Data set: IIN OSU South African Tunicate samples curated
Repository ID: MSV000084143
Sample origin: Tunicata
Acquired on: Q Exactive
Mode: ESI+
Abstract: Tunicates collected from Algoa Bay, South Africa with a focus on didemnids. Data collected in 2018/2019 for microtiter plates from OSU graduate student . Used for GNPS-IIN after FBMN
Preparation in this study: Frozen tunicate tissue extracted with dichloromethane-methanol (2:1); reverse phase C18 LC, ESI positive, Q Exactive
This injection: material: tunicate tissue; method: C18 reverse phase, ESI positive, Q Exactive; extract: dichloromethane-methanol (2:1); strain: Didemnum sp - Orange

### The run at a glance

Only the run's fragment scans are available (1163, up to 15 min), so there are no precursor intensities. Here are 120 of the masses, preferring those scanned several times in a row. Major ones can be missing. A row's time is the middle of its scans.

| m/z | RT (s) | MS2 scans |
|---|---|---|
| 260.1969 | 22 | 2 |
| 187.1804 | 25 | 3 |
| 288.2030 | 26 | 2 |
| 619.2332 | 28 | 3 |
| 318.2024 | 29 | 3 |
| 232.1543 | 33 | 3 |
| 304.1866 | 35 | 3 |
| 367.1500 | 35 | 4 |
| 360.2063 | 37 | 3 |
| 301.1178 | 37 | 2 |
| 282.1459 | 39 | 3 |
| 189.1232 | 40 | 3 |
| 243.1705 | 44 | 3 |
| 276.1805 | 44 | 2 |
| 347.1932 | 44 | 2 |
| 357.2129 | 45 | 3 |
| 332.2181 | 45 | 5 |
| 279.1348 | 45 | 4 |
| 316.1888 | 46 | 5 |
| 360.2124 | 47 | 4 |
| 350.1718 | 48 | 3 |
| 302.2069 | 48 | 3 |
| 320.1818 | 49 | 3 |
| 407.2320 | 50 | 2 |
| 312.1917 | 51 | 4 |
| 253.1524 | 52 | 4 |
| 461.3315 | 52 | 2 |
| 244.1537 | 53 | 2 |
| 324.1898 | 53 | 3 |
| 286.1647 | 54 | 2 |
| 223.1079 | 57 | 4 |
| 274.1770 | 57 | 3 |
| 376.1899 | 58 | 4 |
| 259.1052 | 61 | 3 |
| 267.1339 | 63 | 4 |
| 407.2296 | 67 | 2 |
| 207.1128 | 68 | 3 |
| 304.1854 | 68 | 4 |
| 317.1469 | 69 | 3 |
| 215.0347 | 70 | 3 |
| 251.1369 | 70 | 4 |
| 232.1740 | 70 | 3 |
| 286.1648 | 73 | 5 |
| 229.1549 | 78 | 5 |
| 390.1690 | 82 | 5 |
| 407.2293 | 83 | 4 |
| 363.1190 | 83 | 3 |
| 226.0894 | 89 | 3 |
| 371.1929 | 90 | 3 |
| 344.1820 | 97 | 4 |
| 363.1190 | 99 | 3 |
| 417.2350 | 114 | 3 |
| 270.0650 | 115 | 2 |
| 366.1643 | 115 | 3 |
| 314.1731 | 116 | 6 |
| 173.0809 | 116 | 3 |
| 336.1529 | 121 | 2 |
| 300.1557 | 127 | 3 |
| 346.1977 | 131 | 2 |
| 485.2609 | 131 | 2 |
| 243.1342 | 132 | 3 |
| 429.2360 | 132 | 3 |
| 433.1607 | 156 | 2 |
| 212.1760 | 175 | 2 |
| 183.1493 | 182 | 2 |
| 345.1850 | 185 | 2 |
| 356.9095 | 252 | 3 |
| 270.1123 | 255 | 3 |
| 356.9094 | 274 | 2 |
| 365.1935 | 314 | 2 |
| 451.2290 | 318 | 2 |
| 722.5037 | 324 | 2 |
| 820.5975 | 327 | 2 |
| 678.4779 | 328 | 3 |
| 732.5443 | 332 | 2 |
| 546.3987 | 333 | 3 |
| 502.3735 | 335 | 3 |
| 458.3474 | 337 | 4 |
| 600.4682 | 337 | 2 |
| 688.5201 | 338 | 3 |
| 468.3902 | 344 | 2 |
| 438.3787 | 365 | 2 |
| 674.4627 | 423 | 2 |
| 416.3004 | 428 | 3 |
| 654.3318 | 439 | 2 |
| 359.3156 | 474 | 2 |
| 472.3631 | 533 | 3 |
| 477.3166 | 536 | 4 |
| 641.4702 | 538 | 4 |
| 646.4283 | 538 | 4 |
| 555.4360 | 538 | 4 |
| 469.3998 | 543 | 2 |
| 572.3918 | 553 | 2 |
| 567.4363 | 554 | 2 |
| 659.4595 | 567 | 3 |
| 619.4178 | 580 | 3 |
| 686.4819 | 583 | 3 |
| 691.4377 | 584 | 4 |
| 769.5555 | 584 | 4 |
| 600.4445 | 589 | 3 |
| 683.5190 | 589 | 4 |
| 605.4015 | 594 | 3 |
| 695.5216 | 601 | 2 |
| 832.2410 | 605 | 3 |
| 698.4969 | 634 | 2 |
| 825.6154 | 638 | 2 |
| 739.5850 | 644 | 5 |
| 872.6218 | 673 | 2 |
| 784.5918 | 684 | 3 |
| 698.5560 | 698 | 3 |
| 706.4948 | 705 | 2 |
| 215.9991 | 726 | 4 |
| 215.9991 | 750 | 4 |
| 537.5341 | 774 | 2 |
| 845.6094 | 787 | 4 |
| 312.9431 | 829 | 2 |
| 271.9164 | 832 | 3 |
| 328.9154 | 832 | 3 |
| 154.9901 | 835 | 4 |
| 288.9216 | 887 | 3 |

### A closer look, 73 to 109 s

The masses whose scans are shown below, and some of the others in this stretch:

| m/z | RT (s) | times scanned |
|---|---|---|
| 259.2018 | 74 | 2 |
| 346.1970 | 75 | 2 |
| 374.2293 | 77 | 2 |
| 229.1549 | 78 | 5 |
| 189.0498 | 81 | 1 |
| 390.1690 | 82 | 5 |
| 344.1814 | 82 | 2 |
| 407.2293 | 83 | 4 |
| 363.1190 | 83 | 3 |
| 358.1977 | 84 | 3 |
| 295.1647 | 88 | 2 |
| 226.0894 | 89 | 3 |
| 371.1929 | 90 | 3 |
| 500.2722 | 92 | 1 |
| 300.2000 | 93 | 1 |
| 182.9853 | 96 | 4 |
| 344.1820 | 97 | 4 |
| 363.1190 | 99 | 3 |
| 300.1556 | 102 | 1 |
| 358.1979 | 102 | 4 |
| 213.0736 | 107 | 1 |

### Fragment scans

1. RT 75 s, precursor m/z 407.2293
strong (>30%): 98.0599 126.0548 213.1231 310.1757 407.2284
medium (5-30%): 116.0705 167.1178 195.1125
Ion C20H31N4O5+, likely [M+H]+ of C20H30N4O5; structure open. Confidence 0.99.
Ranked candidates for C20H30N4O5 [M+H]+:
- 0.22 O=C(O)C1CCCN1C(=O)C1CCCN1C(=O)C1CCCN1C(=O)C1CCCN1 (in silico)
- 0.04 O=C(OC(=O)C1CCCN1C(=O)C1CCCN1)C1CCCN1C(=O)C1CCCN1
- 0.74 none of these
Peak formulas, by exact mass:
- 407.2284 C20H31N4O5+ precursor
- 310.1757 C15H24N3O4+
- 213.1231 C10H17N2O3+
- 195.1125 C10H15N2O2+
- 167.1178 C9H15N2O+
- 126.0548 C6H8NO2+
- 116.0705 C5H10NO2+
- 98.0599 C5H8NO+

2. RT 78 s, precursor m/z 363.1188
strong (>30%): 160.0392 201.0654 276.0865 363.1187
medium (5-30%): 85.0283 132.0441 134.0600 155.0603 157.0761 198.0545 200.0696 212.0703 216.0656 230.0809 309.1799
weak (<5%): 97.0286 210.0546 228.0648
Likely metal adduct ion. Confidence 0.50.

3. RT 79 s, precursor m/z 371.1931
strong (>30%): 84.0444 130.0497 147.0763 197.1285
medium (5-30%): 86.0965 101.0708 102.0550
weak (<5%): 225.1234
Ion C16H27N4O6+, likely [M+H]+ of C16H26N4O6; structure open. Confidence 0.80. Class: Carboxylic acids and derivatives.
Ranked candidates for C16H26N4O6 [M+H]+:
- 0.07 CC(C)CC(NC(=O)C1CCC(=O)N1)C(=O)NC(CCC(N)=O)C(=O)O (in silico)
- 0.05 CCC(C)C(NC(=O)C1CCC(=O)N1)C(=O)NC(CCC(N)=O)C(=O)O (in silico)
- 0.88 none of these
Peak formulas, by exact mass:
- 225.1234 C11H17N2O3+
- 197.1285 C10H17N2O2+
- 147.0763 C5H11N2O3+
- 130.0497 C5H8NO3+
- 102.0550 C4H8NO2+
- 101.0708 C4H9N2O+
- 86.0965 C5H12N+
- 84.0444 C4H6NO+

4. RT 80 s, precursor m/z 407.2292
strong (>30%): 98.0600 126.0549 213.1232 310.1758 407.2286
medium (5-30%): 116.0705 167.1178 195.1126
Ion C20H31N4O5+, likely [M+H]+ of C20H30N4O5; structure open. Confidence 0.99.
Ranked candidates for C20H30N4O5 [M+H]+:
- 0.22 O=C(O)C1CCCN1C(=O)C1CCCN1C(=O)C1CCCN1C(=O)C1CCCN1 (in silico)
- 0.04 O=C(OC(=O)C1CCCN1C(=O)C1CCCN1)C1CCCN1C(=O)C1CCCN1
- 0.74 none of these
Peak formulas, by exact mass:
- 407.2286 C20H31N4O5+ precursor
- 310.1758 C15H24N3O4+
- 213.1232 C10H17N2O3+
- 195.1126 C10H15N2O2+
- 167.1178 C9H15N2O+
- 126.0549 C6H8NO2+
- 116.0705 C5H10NO2+
- 98.0600 C5H8NO+

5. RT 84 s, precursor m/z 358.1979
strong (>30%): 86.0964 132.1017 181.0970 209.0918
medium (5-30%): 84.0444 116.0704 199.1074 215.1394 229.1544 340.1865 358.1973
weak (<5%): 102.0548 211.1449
Ion C16H28N3O6+, likely [M+H]+ of C16H27N3O6; structure open. Confidence 1.00. Class: Carboxylic acids and derivatives.
Peak formulas, by exact mass:
- 358.1973 C16H28N3O6+ precursor
- 340.1865 C16H26N3O5+
- 229.1544 C11H21N2O3+
- 215.1394 C10H19N2O3+
- 211.1449 C11H19N2O2+
- 209.0918 C10H13N2O3+
- 199.1074 C9H15N2O3+
- 181.0970 C9H13N2O2+
- 132.1017 C6H14NO2+
- 116.0704 C5H10NO2+
- 102.0548 C4H8NO2+
- 86.0964 C5H12N+
- 84.0444 C4H6NO+

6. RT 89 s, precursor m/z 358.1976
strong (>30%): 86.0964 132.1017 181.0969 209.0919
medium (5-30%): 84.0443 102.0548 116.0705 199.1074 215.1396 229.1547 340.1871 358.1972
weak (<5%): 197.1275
Ion C16H28N3O6+, likely [M+H]+ of C16H27N3O6; structure open. Confidence 0.99. Class: Carboxylic acids and derivatives.
Peak formulas, by exact mass:
- 358.1972 C16H28N3O6+ precursor
- 340.1871 C16H26N3O5+
- 229.1547 C11H21N2O3+
- 215.1396 C10H19N2O3+
- 209.0919 C10H13N2O3+
- 199.1074 C9H15N2O3+
- 197.1275 C10H17N2O2+
- 181.0969 C9H13N2O2+
- 132.1017 C6H14NO2+
- 116.0705 C5H10NO2+
- 102.0548 C4H8NO2+
- 86.0964 C5H12N+
- 84.0443 C4H6NO+

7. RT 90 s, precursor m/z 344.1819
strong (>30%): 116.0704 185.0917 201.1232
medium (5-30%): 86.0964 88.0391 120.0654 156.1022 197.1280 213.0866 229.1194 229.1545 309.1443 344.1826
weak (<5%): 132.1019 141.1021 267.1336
Ion C15H26N3O6+, likely [M+H]+ of C15H25N3O6; structure open. Confidence 0.98.
Peak formulas, by exact mass:
- 344.1826 C15H26N3O6+ precursor
- 309.1443 C15H21N2O5+
- 267.1336 C13H19N2O4+
- 229.1545 C11H21N2O3+
- 229.1194 C10H17N2O4+
- 213.0866 C9H13N2O4+
- 201.1232 C9H17N2O3+
- 197.1280 C10H17N2O2+
- 185.0917 C8H13N2O3+
- 156.1022 C8H14NO2+
- 141.1021 C7H13N2O+
- 132.1019 C6H14NO2+
- 120.0654 C4H10NO3+
- 116.0704 C5H10NO2+
- 88.0391 C3H6NO2+
- 86.0964 C5H12N+

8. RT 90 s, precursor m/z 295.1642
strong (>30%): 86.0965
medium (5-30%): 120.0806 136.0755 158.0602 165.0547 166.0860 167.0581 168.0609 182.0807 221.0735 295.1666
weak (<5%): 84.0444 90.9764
Tentatively H-Leu-Tyr-OH, CC(C)CC(N)C(=O)NC(Cc1ccc(O)cc1)C(=O)O or a related isomer (C15H22N2O4, [M+H]+). Confidence 0.62. Class: Carboxylic acids and derivatives.
Peak formulas, by exact mass:
- 295.1666 C15H23N2O4+ precursor
- 182.0807 C9H12NO3+
- 166.0860 C9H12NO2+
- 165.0547 C9H9O3+
- 158.0602 C10H8NO+
- 136.0755 C8H10NO+
- 120.0806 C8H10N+
- 86.0965 C5H12N+
- 84.0444 C4H6NO+

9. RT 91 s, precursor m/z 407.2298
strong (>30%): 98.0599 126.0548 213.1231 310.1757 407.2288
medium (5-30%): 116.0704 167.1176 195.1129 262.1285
Ion C20H31N4O5+, likely [M+H]+ of C20H30N4O5; structure open. Confidence 0.98.
Ranked candidates for C20H30N4O5 [M+H]+:
- 0.22 O=C(O)C1CCCN1C(=O)C1CCCN1C(=O)C1CCCN1C(=O)C1CCCN1 (in silico)
- 0.04 O=C(OC(=O)C1CCCN1C(=O)C1CCCN1)C1CCCN1C(=O)C1CCCN1
- 0.74 none of these
Peak formulas, by exact mass:
- 407.2288 C20H31N4O5+ precursor
- 310.1757 C15H24N3O4+
- 213.1231 C10H17N2O3+
- 195.1129 C10H15N2O2+
- 167.1176 C9H15N2O+
- 126.0548 C6H8NO2+
- 116.0704 C5H10NO2+
- 98.0599 C5H8NO+

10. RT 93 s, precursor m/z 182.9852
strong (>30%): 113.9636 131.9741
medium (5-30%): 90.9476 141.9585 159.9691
Likely inorganic or metal-containing ion. Confidence 0.80.

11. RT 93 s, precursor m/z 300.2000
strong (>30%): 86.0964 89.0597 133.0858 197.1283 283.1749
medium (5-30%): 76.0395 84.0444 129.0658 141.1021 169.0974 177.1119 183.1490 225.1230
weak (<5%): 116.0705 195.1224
The ion is C12H30NO7+. Confidence 1.00.
Peak formulas, by exact mass:
- 283.1749 C12H27O7+
- 195.1224 C8H19O5+
- 133.0858 C6H13O3+
- 89.0597 C4H9O2+

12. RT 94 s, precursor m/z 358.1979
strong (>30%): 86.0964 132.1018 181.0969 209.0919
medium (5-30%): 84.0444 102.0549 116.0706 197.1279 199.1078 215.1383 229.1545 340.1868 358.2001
Ion C16H28N3O6+, likely [M+H]+ of C16H27N3O6; structure open. Confidence 1.00. Class: Carboxylic acids and derivatives.
Peak formulas, by exact mass:
- 358.2001 C16H28N3O6+ precursor
- 340.1868 C16H26N3O5+
- 229.1545 C11H21N2O3+
- 215.1383 C10H19N2O3+
- 209.0919 C10H13N2O3+
- 199.1078 C9H15N2O3+
- 197.1279 C10H17N2O2+
- 181.0969 C9H13N2O2+
- 132.1018 C6H14NO2+
- 116.0706 C5H10NO2+
- 102.0549 C4H8NO2+
- 86.0964 C5H12N+
- 84.0444 C4H6NO+

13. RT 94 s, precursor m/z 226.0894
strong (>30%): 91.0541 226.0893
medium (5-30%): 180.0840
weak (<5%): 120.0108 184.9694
Tentatively 2-(benzylamino)-4-sulfanylbutanoic acid, O=C(O)C(CCS)NCc1ccccc1 or a related isomer (C11H15NO2S, [M+H]+). Confidence 0.65. Class: Carboxylic acids and derivatives.
Ranked candidates for C11H15NO2S [M+H]+:
- 0.18 2-(benzylamino)-4-sulfanylbutanoic acid, O=C(O)C(CCS)NCc1ccccc1
- 0.82 none of these
Peak formulas, by exact mass:
- 226.0893 C11H16NO2S+ precursor
- 180.0840 C10H14NS+
- 120.0108 C3H6NO2S+
- 91.0541 C7H7+

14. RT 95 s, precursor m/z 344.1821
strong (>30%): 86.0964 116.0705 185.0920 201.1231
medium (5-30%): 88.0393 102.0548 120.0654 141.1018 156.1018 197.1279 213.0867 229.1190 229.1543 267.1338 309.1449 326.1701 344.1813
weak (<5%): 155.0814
Ion C15H26N3O6+, likely [M+H]+ of C15H25N3O6; structure open. Confidence 0.98.
Peak formulas, by exact mass:
- 344.1813 C15H26N3O6+ precursor
- 326.1701 C15H24N3O5+
- 309.1449 C15H21N2O5+
- 267.1338 C13H19N2O4+
- 229.1543 C11H21N2O3+
- 229.1190 C10H17N2O4+
- 213.0867 C9H13N2O4+
- 201.1231 C9H17N2O3+
- 197.1279 C10H17N2O2+
- 185.0920 C8H13N2O3+
- 156.1018 C8H14NO2+
- 155.0814 C7H11N2O2+
- 141.1018 C7H13N2O+
- 120.0654 C4H10NO3+
- 116.0705 C5H10NO2+
- 102.0548 C4H8NO2+
- 88.0393 C3H6NO2+
- 86.0964 C5H12N+

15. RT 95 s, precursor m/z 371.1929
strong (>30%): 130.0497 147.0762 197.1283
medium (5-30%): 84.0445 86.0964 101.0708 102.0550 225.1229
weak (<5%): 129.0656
Ion C16H27N4O6+, likely [M+H]+ of C16H26N4O6; structure open. Confidence 0.80. Class: Carboxylic acids and derivatives.
Ranked candidates for C16H26N4O6 [M+H]+:
- 0.07 CC(C)CC(NC(=O)C1CCC(=O)N1)C(=O)NC(CCC(N)=O)C(=O)O (in silico)
- 0.05 CCC(C)C(NC(=O)C1CCC(=O)N1)C(=O)NC(CCC(N)=O)C(=O)O (in silico)
- 0.88 none of these
Peak formulas, by exact mass:
- 225.1229 C11H17N2O3+
- 197.1283 C10H17N2O2+
- 147.0762 C5H11N2O3+
- 130.0497 C5H8NO3+
- 129.0656 C5H9N2O2+
- 102.0550 C4H8NO2+
- 101.0708 C4H9N2O+
- 86.0964 C5H12N+
- 84.0445 C4H6NO+

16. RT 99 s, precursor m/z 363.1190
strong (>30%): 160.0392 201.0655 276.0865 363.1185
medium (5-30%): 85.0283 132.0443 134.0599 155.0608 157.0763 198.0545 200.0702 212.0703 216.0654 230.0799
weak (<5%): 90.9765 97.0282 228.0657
Likely metal adduct ion. Confidence 0.50.

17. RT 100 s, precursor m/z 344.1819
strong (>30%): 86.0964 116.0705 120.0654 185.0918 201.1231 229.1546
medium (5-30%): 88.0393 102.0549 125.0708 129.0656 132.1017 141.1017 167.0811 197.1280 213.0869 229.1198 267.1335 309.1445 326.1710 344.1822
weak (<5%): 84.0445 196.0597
Ion C15H26N3O6+, likely [M+H]+ of C15H25N3O6; structure open. Confidence 0.98.
Peak formulas, by exact mass:
- 344.1822 C15H26N3O6+ precursor
- 326.1710 C15H24N3O5+
- 309.1445 C15H21N2O5+
- 267.1335 C13H19N2O4+
- 229.1546 C11H21N2O3+
- 213.0869 C9H13N2O4+
- 201.1231 C9H17N2O3+
- 197.1280 C10H17N2O2+
- 196.0597 C9H10NO4+
- 185.0918 C8H13N2O3+
- 167.0811 C8H11N2O2+
- 141.1017 C7H13N2O+
- 132.1017 C6H14NO2+
- 129.0656 C5H9N2O2+
- 125.0708 C6H9N2O+
- 120.0654 C4H10NO3+
- 116.0705 C5H10NO2+
- 102.0549 C4H8NO2+
- 88.0393 C3H6NO2+
- 86.0964 C5H12N+
- 84.0445 C4H6NO+

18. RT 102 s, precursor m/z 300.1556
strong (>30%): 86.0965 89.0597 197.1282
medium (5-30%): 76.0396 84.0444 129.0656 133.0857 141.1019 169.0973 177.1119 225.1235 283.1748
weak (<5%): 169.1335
Ion C13H22N3O5+, likely [M+H]+ of C13H21N3O5; structure open. Confidence 0.85.
Peak formulas, by exact mass:
- 225.1235 C11H17N2O3+
- 197.1282 C10H17N2O2+
- 177.1119 C8H17O4+
- 169.1335 C9H17N2O+
- 169.0973 C8H13N2O2+
- 141.1019 C7H13N2O+
- 133.0857 C6H13O3+
- 129.0656 C5H9N2O2+
- 89.0597 C4H9O2+
- 86.0965 C5H12N+
- 84.0444 C4H6NO+
- 76.0396 C2H6NO2+

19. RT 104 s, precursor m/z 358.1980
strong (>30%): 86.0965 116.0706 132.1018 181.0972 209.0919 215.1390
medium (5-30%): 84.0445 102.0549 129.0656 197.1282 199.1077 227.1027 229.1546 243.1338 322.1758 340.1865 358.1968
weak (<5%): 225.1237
Ion C16H28N3O6+, likely [M+H]+ of C16H27N3O6; structure open. Confidence 0.97. Class: Carboxylic acids and derivatives.
Peak formulas, by exact mass:
- 358.1968 C16H28N3O6+ precursor
- 340.1865 C16H26N3O5+
- 322.1758 C16H24N3O4+
- 243.1338 C11H19N2O4+
- 229.1546 C11H21N2O3+
- 227.1027 C10H15N2O4+
- 225.1237 C11H17N2O3+
- 215.1390 C10H19N2O3+
- 209.0919 C10H13N2O3+
- 199.1077 C9H15N2O3+
- 197.1282 C10H17N2O2+
- 181.0972 C9H13N2O2+
- 132.1018 C6H14NO2+
- 129.0656 C5H9N2O2+
- 116.0706 C5H10NO2+
- 102.0549 C4H8NO2+
- 86.0965 C5H12N+
- 84.0445 C4H6NO+

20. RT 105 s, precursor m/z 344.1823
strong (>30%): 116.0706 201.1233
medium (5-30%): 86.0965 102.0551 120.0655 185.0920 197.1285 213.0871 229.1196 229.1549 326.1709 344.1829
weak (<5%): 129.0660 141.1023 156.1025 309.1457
Ion C15H26N3O6+, likely [M+H]+ of C15H25N3O6; structure open. Confidence 0.97.
Peak formulas, by exact mass:
- 344.1829 C15H26N3O6+ precursor
- 326.1709 C15H24N3O5+
- 309.1457 C15H21N2O5+
- 229.1549 C11H21N2O3+
- 229.1196 C10H17N2O4+
- 213.0871 C9H13N2O4+
- 201.1233 C9H17N2O3+
- 197.1285 C10H17N2O2+
- 185.0920 C8H13N2O3+
- 156.1025 C8H14NO2+
- 141.1023 C7H13N2O+
- 129.0660 C5H9N2O2+
- 120.0655 C4H10NO3+
- 116.0706 C5H10NO2+
- 102.0551 C4H8NO2+
- 86.0965 C5H12N+

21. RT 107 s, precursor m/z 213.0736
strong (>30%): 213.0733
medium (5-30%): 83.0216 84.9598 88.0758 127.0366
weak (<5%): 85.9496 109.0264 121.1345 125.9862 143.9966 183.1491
The ion is C8H14NaO5+. This ion alone may not settle the call.

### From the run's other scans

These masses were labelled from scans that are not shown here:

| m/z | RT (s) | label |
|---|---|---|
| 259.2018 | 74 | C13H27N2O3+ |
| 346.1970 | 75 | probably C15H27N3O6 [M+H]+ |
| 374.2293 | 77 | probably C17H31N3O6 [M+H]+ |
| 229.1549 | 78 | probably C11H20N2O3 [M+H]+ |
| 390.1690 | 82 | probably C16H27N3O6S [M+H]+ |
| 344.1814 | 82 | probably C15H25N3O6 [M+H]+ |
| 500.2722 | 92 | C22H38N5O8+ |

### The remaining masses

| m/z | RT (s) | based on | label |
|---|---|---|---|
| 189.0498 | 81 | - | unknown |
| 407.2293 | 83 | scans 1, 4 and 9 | probably C20H30N4O5 [M+H]+ |
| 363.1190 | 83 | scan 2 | probably a metal adduct ion |
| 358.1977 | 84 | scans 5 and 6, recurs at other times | probably C16H27N3O6 [M+H]+ (perhaps background, or a peak's tail) |
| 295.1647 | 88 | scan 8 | tentatively H-Leu-Tyr-OH or an isomer, C15H22N2O4 [M+H]+ |
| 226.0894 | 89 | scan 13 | tentatively 2-(benzylamino)-4-sulfanylbutanoic acid or an isomer, C11H15NO2S [M+H]+ |
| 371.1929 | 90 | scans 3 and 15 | probably C16H26N4O6 [M+H]+ |
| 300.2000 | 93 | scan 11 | C12H30NO7+ |
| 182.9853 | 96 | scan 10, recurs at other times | probably an inorganic or metal-containing ion (perhaps background, or a peak's tail) |
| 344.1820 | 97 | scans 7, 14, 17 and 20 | probably C15H25N3O6 [M+H]+ |
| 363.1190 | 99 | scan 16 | probably a metal adduct ion |
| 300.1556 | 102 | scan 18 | probably C13H21N3O5 [M+H]+ |
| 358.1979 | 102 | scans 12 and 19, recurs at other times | probably C16H27N3O6 [M+H]+ (perhaps background, or a peak's tail) |
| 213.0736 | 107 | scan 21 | probably C8H14NaO5+ |